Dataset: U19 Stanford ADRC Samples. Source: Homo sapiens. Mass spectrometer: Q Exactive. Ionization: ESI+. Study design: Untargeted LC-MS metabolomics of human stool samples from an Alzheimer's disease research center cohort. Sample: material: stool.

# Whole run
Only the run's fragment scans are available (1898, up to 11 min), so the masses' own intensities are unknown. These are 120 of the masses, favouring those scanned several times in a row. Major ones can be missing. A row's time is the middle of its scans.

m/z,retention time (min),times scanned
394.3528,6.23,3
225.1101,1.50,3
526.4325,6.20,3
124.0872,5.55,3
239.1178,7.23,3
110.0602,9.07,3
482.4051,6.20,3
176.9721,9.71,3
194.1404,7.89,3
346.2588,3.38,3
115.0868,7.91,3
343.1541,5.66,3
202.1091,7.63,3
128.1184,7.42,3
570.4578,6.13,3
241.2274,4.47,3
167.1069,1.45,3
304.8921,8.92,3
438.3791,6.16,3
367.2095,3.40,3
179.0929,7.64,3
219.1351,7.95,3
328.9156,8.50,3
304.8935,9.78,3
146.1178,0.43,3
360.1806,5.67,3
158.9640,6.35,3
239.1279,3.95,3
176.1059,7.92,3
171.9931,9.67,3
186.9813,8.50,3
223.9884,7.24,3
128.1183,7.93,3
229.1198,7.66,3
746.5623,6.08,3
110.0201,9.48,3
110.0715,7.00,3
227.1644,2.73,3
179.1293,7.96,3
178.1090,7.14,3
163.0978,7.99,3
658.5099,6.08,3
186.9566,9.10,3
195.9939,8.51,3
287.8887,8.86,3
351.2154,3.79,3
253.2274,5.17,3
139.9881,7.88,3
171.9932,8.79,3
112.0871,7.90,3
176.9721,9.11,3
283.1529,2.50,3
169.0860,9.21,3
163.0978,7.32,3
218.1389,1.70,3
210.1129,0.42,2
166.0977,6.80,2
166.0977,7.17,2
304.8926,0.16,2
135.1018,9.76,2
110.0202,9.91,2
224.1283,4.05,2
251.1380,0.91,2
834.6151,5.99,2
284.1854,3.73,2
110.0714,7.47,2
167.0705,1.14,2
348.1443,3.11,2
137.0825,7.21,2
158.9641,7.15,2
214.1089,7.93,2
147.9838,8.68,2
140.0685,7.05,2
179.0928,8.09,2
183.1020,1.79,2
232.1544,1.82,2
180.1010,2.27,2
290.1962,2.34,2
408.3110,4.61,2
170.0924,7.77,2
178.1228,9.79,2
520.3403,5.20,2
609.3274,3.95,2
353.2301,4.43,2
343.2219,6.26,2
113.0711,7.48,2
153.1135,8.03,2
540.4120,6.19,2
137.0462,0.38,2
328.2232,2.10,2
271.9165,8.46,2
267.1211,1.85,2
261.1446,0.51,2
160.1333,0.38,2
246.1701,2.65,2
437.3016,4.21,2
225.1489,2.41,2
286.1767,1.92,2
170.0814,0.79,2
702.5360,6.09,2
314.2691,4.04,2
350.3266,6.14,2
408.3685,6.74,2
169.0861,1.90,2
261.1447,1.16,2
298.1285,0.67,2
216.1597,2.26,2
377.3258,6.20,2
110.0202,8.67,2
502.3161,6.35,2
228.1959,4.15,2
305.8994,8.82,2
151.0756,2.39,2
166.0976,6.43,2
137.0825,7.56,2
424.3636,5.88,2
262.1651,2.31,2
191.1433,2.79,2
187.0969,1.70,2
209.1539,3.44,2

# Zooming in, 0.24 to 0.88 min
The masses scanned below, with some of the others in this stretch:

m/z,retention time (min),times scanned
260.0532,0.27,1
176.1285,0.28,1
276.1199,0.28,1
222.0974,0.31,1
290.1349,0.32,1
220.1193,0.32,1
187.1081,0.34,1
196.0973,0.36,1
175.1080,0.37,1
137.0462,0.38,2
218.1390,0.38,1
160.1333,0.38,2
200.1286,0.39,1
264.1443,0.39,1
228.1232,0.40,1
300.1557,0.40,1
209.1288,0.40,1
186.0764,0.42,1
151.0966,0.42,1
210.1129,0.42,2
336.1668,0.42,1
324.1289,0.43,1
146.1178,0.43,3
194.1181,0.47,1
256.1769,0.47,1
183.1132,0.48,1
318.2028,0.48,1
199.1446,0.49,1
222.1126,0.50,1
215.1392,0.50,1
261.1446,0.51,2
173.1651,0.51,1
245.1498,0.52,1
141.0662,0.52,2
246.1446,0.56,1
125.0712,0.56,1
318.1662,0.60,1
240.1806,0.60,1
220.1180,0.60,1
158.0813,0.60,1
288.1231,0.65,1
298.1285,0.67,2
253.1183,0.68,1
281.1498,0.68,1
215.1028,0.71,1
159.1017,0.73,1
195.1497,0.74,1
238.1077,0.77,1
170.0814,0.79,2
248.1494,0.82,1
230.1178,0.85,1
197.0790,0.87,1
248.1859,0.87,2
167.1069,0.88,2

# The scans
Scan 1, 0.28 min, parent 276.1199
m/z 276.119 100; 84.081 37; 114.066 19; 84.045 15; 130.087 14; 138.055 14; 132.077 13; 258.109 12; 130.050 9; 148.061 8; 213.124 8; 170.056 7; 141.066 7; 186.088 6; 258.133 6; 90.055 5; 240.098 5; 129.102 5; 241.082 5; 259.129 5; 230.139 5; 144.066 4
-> Ion formula probably C10H18N3O6+. Likely class: Carboxylic acids and derivatives.
Annotated peaks: 276.119 = C10H18N3O6+ (precursor) | 258.109 = C10H16N3O5+ (loss of H2O) | 241.082 = C10H13N2O5+ (loss of H2O + NH3) | 240.098 = C10H14N3O4+ (loss of 2 H2O) | 186.088 = C7H12N3O3+ (loss of C3H6O3) | 170.056 = C6H8N3O3+ | 148.061 = C5H10NO4+ | 144.066 = C6H10NO3+ | 141.066 = C6H9N2O2+ | 138.055 = C7H8NO2+ | 132.077 = C4H10N3O2+ | 130.087 = C6H12NO2+ | 130.050 = C5H8NO3+ | 129.102 = C6H13N2O+ | 114.066 = C4H8N3O+ | 90.055 = C3H8NO2+ | 84.081 = C5H10N+ | 84.045 = C4H6NO+

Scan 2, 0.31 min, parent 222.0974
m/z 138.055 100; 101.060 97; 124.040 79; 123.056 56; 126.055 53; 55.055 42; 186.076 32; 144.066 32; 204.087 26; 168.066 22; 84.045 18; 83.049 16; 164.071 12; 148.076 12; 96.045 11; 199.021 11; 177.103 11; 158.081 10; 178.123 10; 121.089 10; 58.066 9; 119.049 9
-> C8H16NO6+; most likely C8H15NO6 as [M+H]+. No structure assigned.
Possible structures for C8H15NO6 [M+H]+ (probability): 0.14 N-acetylglucosamine, CC(=O)NC1C(O)OC(CO)C(O)C1O | 0.10 N-Acetyl-D-Mannosamine, CC(=O)NC(C=O)C(O)C(O)C(O)CO | 0.04 CN(C=O)C1C(O)OC(CO)C(O)C1O | 0.72 none of these
Annotated peaks: 204.087 = C8H14NO5+ (loss of H2O) | 186.076 = C8H12NO4+ (loss of 2 H2O) | 168.066 = C8H10NO3+ (loss of 3 H2O) | 158.081 = C7H12NO3+ (loss of CH2O2 + H2O) | 144.066 = C6H10NO3+ (loss of C2H6O3) | 138.055 = C7H8NO2+ | 126.055 = C6H8NO2+ | 124.040 = C6H6NO2+ | 101.060 = C5H9O2+ | 96.045 = C5H6NO+ | 84.045 = C4H6NO+ | 83.049 = C5H7O+ | 58.066 = C3H8N+ | 55.055 = C4H7+

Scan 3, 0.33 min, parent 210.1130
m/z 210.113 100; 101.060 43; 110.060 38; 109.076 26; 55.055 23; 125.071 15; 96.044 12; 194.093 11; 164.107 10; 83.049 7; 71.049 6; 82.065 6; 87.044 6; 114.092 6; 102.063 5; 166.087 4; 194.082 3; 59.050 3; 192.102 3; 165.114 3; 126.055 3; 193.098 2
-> C11H16NO3+; most likely C11H15NO3 as [M+H]+. No structure assigned.
Annotated peaks: 210.113 = C11H16NO3+ (precursor) | 194.082 = C10H12NO3+ (loss of CH4) | 192.102 = C11H14NO2+ (loss of H2O) | 166.087 = C9H12NO2+ (loss of C2H4O) | 164.107 = C10H14NO+ (loss of CH2O2) | 126.055 = C6H8NO2+ (loss of C5H8O) | 114.092 = C6H12NO+ (loss of C5H4O2) | 110.060 = C6H8NO+ | 101.060 = C5H9O2+ | 96.044 = C5H6NO+ | 87.044 = C4H7O2+ | 83.049 = C5H7O+ | 82.065 = C5H8N+ | 71.049 = C4H7O+ | 59.050 = C3H7O+ | 55.055 = C4H7+

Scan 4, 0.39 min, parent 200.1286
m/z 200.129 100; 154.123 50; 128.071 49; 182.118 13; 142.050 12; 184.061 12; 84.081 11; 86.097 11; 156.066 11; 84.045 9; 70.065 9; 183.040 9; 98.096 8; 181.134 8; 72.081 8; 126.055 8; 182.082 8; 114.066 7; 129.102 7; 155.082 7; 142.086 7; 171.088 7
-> Ion formula C10H18NO3+; adduct and structure open.
Annotated peaks: 200.129 = C10H18NO3+ (precursor) | 182.118 = C10H16NO2+ (loss of H2O) | 156.066 = C7H10NO3+ (loss of C3H8) | 154.123 = C9H16NO+ (loss of CH2O2) | 142.086 = C7H12NO2+ (loss of C3H6O) | 142.050 = C6H8NO3+ (loss of C4H10) | 128.071 = C6H10NO2+ (loss of C4H8O) | 126.055 = C6H8NO2+ (loss of C4H10O) | 98.096 = C6H12N+ | 86.097 = C5H12N+ | 84.081 = C5H10N+ | 84.045 = C4H6NO+ | 72.081 = C4H10N+ | 70.065 = C4H8N+

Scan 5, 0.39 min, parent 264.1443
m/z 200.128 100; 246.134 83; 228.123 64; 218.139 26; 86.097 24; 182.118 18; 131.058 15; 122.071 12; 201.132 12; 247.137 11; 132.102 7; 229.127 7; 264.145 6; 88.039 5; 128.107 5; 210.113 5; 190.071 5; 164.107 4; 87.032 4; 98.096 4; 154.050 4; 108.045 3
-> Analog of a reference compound (CC(C)CC(NC(C=O)C(O)C(O)C(O)CO)C(=O)O); mass difference -30.0106, -CH2O. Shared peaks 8, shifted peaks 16. So [M+H]+ of C11H21NO6. The scaffold is a hypothesis.
Annotated peaks: 264.145 = C11H22NO6+ (precursor) | 246.134 = C11H20NO5+ (loss of H2O) | 228.123 = C11H18NO4+ (loss of 2 H2O) | 218.139 = C10H20NO4+ (loss of CH2O2) | 210.113 = C11H16NO3+ (loss of 3 H2O) | 200.128 = C10H18NO3+ (loss of CH2O2 + H2O) | 190.071 = C7H12NO5+ (loss of C4H10O) | 182.118 = C10H16NO2+ | 164.107 = C10H14NO+ | 132.102 = C6H14NO2+ | 128.107 = C7H14NO+ | 98.096 = C6H12N+ | 88.039 = C3H6NO2+ | 86.097 = C5H12N+

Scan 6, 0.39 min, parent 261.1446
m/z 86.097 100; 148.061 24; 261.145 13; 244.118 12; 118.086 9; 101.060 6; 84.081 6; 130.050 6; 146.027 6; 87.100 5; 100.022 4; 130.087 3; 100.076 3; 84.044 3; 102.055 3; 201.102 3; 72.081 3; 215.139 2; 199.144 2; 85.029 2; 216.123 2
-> C11H20N2O5, [M+H]+: Leu-Glu or an isomer (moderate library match). CC(C)CC(N)C(=O)NC(CCC(=O)O)C(=O)O. Compound class: Carboxylic acids and derivatives.
Annotated peaks: 261.145 = C11H21N2O5+ (precursor) | 215.139 = C10H19N2O3+ (loss of CH2O2) | 148.061 = C5H10NO4+ | 130.087 = C6H12NO2+ | 130.050 = C5H8NO3+ | 118.086 = C5H12NO2+ | 102.055 = C4H8NO2+ | 100.076 = C5H10NO+ | 86.097 = C5H12N+ | 85.029 = C4H5O2+ | 84.081 = C5H10N+ | 84.044 = C4H6NO+ | 72.081 = C4H10N+

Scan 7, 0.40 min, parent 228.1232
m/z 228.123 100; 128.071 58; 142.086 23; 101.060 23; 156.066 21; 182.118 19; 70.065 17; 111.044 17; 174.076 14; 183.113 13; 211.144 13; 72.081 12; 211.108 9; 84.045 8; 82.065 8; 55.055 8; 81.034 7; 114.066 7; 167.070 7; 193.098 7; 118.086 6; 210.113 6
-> Ion formula C11H18NO4+; adduct and structure open.
Annotated peaks: 228.123 = C11H18NO4+ (precursor) | 210.113 = C11H16NO3+ (loss of H2O) | 182.118 = C10H16NO2+ (loss of CH2O2) | 174.076 = C7H12NO4+ (loss of C4H6) | 167.070 = C9H11O3+ (loss of C2H7NO) | 156.066 = C7H10NO3+ (loss of C4H8O) | 142.086 = C7H12NO2+ (loss of C4H6O2) | 128.071 = C6H10NO2+ | 118.086 = C5H12NO2+ | 111.044 = C6H7O2+ | 101.060 = C5H9O2+ | 84.045 = C4H6NO+ | 82.065 = C5H8N+ | 81.034 = C5H5O+ | 72.081 = C4H10N+ | 70.065 = C4H8N+ | 55.055 = C4H7+

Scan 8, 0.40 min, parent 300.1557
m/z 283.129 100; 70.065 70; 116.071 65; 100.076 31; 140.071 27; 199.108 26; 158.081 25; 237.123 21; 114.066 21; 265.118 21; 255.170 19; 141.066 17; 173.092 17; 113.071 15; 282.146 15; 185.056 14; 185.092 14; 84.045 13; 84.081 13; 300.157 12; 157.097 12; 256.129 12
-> C13H22N3O5+; most likely C13H21N3O5 as [M+H]+. No structure assigned.
Annotated peaks: 300.157 = C13H22N3O5+ (precursor) | 283.129 = C13H19N2O5+ (loss of NH3) | 282.146 = C13H20N3O4+ (loss of H2O) | 265.118 = C13H17N2O4+ (loss of H2O + NH3) | 256.129 = C11H18N3O4+ (loss of C2H4O) | 237.123 = C12H17N2O3+ (loss of CH5NO2) | 199.108 = C9H15N2O3+ | 185.092 = C8H13N2O3+ | 185.056 = C7H9N2O4+ | 173.092 = C7H13N2O3+ | 158.081 = C7H12NO3+ | 157.097 = C7H13N2O2+ | 141.066 = C6H9N2O2+ | 140.071 = C7H10NO2+ | 116.071 = C5H10NO2+ | 114.066 = C4H8N3O+ | 113.071 = C5H9N2O+ | 100.076 = C5H10NO+ | 84.081 = C5H10N+ | 84.045 = C4H6NO+ | 70.065 = C4H8N+

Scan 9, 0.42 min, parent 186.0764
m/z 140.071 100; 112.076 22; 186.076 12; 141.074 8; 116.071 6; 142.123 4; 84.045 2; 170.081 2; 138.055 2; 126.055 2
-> Ion formula C8H12NO4+; adduct and structure open.
Possible structures for C8H11NO4 [M+H]+ (probability): 0.23 1-(2-oxopropanoyl)pyrrolidine-2-carboxylic acid, CC(=O)C(=O)N1CCCC1C(=O)O | 0.77 none of these
Annotated peaks: 186.076 = C8H12NO4+ (precursor) | 140.071 = C7H10NO2+ (loss of CH2O2) | 116.071 = C5H10NO2+ (loss of C3H2O2) | 112.076 = C6H10NO+ (loss of C2H2O3)

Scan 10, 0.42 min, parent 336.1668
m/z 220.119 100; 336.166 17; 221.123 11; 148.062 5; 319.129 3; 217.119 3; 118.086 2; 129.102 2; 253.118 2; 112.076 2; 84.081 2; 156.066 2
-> C15H22N5O4+; most likely C15H21N5O4 as [M+H]+. No structure assigned. Likely class: Purine nucleosides.
Annotated peaks: 336.166 = C15H22N5O4+ (precursor) | 220.119 = C10H14N5O+ | 148.062 = C6H6N5+

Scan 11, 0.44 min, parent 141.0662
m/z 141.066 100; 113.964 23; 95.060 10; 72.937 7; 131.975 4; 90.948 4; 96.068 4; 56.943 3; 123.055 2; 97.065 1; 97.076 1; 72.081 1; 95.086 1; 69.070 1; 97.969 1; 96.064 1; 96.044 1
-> Ion formula probably C6H9N2O2+.

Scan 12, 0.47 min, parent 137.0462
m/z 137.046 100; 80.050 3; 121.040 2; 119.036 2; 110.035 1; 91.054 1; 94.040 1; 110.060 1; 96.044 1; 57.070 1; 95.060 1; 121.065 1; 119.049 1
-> C5H5N4O+; most likely C5H4N4O as [M+H]+. No structure assigned.

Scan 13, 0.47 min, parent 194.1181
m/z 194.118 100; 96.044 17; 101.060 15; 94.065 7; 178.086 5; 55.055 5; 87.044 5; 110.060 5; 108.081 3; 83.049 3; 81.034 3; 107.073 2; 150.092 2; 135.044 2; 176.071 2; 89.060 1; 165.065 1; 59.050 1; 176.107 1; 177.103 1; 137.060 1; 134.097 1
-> Ion formula C11H16NO2+; adduct and structure open.
Possible structures for C11H16NO2 [M]+ (probability): 0.07 5-(4-methylpyridin-1-ium-1-yl)pentanoic acid, Cc1cc[n+](CCCCC(=O)O)cc1 | 0.07 5-(2-methylpyridin-1-ium-1-yl)pentanoic acid, Cc1cccc[n+]1CCCCC(=O)O | 0.86 none of these
Annotated peaks: 194.118 = C11H16NO2+ (precursor) | 178.086 = C10H12NO2+ (loss of CH4) | 176.107 = C11H14NO+ (loss of H2O) | 150.092 = C9H12NO+ (loss of C2H4O) | 137.060 = C8H9O2+ (loss of C3H7N) | 135.044 = C8H7O2+ (loss of C3H9N) | 134.097 = C9H12N+ (loss of C2H4O2) | 110.060 = C6H8NO+ (loss of C5H8O) | 108.081 = C7H10N+ (loss of C4H6O2) | 107.073 = C7H9N+• | 101.060 = C5H9O2+ (loss of C6H7N) | 96.044 = C5H6NO+ (loss of C6H10O) | 94.065 = C6H8N+ | 87.044 = C4H7O2+ | 83.049 = C5H7O+ | 81.034 = C5H5O+ | 59.050 = C3H7O+ | 55.055 = C4H7+

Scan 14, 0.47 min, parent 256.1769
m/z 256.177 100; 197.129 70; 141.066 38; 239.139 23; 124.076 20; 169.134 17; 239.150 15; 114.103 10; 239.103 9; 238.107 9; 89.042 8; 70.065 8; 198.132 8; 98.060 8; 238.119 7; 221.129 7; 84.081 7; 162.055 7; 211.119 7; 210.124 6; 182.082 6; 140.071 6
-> Ion formula probably C11H22N5O2+. Likely class: Carboxylic acids and derivatives.
Annotated peaks: 256.177 = C11H22N5O2+ (precursor) | 239.150 = C11H19N4O2+ (loss of NH3) | 211.119 = C9H15N4O2+ (loss of C2H7N) | 210.124 = C10H16N3O2+ (loss of CH6N2) | 197.129 = C10H17N2O2+ (loss of CH5N3) | 169.134 = C9H17N2O+ (loss of C2H5N3O) | 141.066 = C6H9N2O2+ | 140.071 = C7H10NO2+ | 124.076 = C7H10NO+ | 114.103 = C5H12N3+ | 98.060 = C5H8NO+ | 84.081 = C5H10N+ | 70.065 = C4H8N+

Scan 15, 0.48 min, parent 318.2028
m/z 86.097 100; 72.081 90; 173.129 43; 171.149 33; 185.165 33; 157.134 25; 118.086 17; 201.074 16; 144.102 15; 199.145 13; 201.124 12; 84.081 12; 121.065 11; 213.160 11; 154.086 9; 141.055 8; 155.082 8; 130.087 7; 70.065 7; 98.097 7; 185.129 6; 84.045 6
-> C14H28N3O5+; most likely C14H27N3O5 as [M+H]+. No structure assigned. Likely class: Polypeptides.
Annotated peaks: 213.160 = C11H21N2O2+ | 201.124 = C9H17N2O3+ | 201.074 = C7H11N3O4+• | 199.145 = C10H19N2O2+ | 185.165 = C10H21N2O+ | 185.129 = C9H17N2O2+ | 173.129 = C8H17N2O2+ | 171.149 = C9H19N2O+ | 157.134 = C8H17N2O+ | 155.082 = C7H11N2O2+ | 154.086 = C8H12NO2+ | 144.102 = C7H14NO2+ | 141.055 = C7H9O3+ | 130.087 = C6H12NO2+ | 121.065 = C8H9O+ | 118.086 = C5H12NO2+ | 98.097 = C6H12N+ | 86.097 = C5H12N+ | 84.081 = C5H10N+ | 84.045 = C4H6NO+ | 72.081 = C4H10N+ | 70.065 = C4H8N+

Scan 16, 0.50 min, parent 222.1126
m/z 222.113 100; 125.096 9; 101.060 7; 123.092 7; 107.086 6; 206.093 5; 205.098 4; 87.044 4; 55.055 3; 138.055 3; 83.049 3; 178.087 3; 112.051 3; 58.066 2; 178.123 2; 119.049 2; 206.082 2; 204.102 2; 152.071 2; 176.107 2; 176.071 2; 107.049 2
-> Ion formula C12H16NO3+; adduct and structure open.
Annotated peaks: 222.113 = C12H16NO3+ (precursor) | 206.082 = C11H12NO3+ (loss of CH4) | 204.102 = C12H14NO2+ (loss of H2O) | 178.123 = C11H16NO+ (loss of CO2) | 178.087 = C10H12NO2+ (loss of C2H4O) | 176.107 = C11H14NO+ (loss of CH2O2) | 176.071 = C10H10NO2+ (loss of C2H6O) | 152.071 = C8H10NO2+ (loss of C4H6O) | 138.055 = C7H8NO2+ (loss of C5H8O) | 125.096 = C8H13O+ (loss of C4H3NO2) | 119.049 = C8H7O+ | 107.086 = C8H11+ | 107.049 = C7H7O+ | 101.060 = C5H9O2+ | 87.044 = C4H7O2+ | 83.049 = C5H7O+ | 58.066 = C3H8N+ | 55.055 = C4H7+

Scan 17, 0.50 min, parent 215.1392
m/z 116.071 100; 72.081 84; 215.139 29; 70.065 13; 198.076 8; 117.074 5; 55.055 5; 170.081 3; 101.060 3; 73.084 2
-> [M+H]+, C10H18N2O3, CC(C)C(N)C(=O)N1CCCC1C(=O)O, Valylproline [level 2]. Class: Organic acids and derivatives / Carboxylic acids and derivatives.
Annotated peaks: 215.139 = C10H19N2O3+ (precursor) | 170.081 = C8H12NO3+ (loss of C2H7N) | 116.071 = C5H10NO2+ (loss of C5H9NO) | 72.081 = C4H10N+ valine immonium | 70.065 = C4H8N+ pyrrolinium (proline/pyrrolidine immonium) | 55.055 = C4H7+

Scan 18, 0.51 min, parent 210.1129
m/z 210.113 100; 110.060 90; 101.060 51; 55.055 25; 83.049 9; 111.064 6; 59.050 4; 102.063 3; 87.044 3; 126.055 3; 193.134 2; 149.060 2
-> Ion formula C11H16NO3+; adduct and structure open.
Annotated peaks: 210.113 = C11H16NO3+ (precursor) | 110.060 = C6H8NO+ | 101.060 = C5H9O2+ | 83.049 = C5H7O+ | 59.050 = C3H7O+ | 55.055 = C4H7+

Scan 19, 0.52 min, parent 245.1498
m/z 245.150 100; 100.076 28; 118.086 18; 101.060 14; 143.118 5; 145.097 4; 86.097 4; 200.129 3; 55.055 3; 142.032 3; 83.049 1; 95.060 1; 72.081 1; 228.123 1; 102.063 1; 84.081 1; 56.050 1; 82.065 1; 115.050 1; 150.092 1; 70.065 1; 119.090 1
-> Ion formula C11H21N2O4+; adduct and structure open.
Annotated peaks: 245.150 = C11H21N2O4+ (precursor) | 200.129 = C10H18NO3+ (loss of CH3NO) | 145.097 = C6H13N2O2+ | 143.118 = C7H15N2O+ | 118.086 = C5H12NO2+ | 101.060 = C5H9O2+ | 100.076 = C5H10NO+ | 95.060 = C5H7N2+ | 86.097 = C5H12N+ | 83.049 = C5H7O+ | 55.055 = C4H7+

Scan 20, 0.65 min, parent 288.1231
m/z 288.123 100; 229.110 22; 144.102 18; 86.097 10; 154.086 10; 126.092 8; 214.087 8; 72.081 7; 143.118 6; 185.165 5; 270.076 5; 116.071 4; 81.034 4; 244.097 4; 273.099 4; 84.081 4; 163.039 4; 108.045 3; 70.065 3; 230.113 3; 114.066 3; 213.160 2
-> Ion formula probably C16H18NO4+.
Annotated peaks: 288.123 = C16H18NO4+ (precursor) | 273.099 = C15H15NO4+• | 244.097 = C14H14NO3+ (loss of C2H4O) | 229.110 = C14H15NO2+• | 214.087 = C13H12NO2+ (loss of C3H6O2) | 163.039 = C9H7O3+ | 154.086 = C8H12NO2+ | 126.092 = C7H12NO+ | 116.071 = C5H10NO2+ | 108.045 = C6H6NO+ | 86.097 = C5H12N+ | 84.081 = C5H10N+ | 81.034 = C5H5O+ | 72.081 = C4H10N+ | 70.065 = C4H8N+

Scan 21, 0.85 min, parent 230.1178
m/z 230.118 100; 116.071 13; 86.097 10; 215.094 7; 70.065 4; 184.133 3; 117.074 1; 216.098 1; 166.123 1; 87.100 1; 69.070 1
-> Ion formula C14H16NO2+; adduct and structure open.
Annotated peaks: 230.118 = C14H16NO2+ (precursor) | 215.094 = C13H13NO2+• | 116.071 = C5H10NO2+ | 70.065 = C4H8N+ | 69.070 = C5H9+

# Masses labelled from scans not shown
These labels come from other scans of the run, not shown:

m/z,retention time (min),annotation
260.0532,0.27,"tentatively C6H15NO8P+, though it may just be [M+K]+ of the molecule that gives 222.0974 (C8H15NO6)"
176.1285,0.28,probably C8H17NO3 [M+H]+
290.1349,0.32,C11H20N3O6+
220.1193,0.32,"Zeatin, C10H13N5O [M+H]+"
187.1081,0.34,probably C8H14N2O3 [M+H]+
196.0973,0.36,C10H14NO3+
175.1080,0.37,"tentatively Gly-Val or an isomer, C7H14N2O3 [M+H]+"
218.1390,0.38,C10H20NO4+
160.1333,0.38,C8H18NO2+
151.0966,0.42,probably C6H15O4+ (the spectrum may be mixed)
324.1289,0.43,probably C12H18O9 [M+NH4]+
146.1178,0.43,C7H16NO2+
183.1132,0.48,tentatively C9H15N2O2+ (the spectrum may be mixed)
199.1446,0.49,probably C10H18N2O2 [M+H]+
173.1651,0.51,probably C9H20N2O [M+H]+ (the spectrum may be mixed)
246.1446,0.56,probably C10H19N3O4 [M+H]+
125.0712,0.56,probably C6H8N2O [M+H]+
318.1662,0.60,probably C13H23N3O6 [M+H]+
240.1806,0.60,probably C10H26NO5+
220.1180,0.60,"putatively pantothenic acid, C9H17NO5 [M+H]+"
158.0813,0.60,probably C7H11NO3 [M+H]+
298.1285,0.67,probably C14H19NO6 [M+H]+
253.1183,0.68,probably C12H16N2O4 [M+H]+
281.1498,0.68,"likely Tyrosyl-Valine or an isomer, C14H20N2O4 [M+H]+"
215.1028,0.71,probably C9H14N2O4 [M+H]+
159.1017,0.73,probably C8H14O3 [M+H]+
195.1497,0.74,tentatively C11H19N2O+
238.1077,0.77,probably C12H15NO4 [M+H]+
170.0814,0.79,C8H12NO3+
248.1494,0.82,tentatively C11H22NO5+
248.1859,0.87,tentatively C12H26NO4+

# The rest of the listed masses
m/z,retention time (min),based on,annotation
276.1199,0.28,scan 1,tentatively C10H18N3O6+
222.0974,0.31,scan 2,probably C8H15NO6 [M+H]+
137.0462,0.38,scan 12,probably C5H4N4O [M+H]+
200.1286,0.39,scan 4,C10H18NO3+
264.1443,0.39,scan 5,probably C11H21NO6 [M+H]+
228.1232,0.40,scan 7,C11H18NO4+
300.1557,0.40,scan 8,probably C13H21N3O5 [M+H]+
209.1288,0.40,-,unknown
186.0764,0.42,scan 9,C8H12NO4+
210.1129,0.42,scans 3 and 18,probably C11H15NO3 [M+H]+
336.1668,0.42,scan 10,probably C15H21N5O4 [M+H]+
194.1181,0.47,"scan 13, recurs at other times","C11H16NO2+ (perhaps background, or a peak's tail)"
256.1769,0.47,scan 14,tentatively C11H22N5O2+
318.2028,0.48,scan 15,probably C14H27N3O5 [M+H]+
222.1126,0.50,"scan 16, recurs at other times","C12H16NO3+ (perhaps background, or a peak's tail)"
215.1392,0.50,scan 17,"putatively Valylproline, C10H18N2O3 [M+H]+"
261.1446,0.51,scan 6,"tentatively Leu-Glu or an isomer, C11H20N2O5 [M+H]+"
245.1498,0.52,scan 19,C11H21N2O4+
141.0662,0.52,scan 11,tentatively C6H9N2O2+
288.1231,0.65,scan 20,tentatively C16H18NO4+
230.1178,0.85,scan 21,C14H16NO2+
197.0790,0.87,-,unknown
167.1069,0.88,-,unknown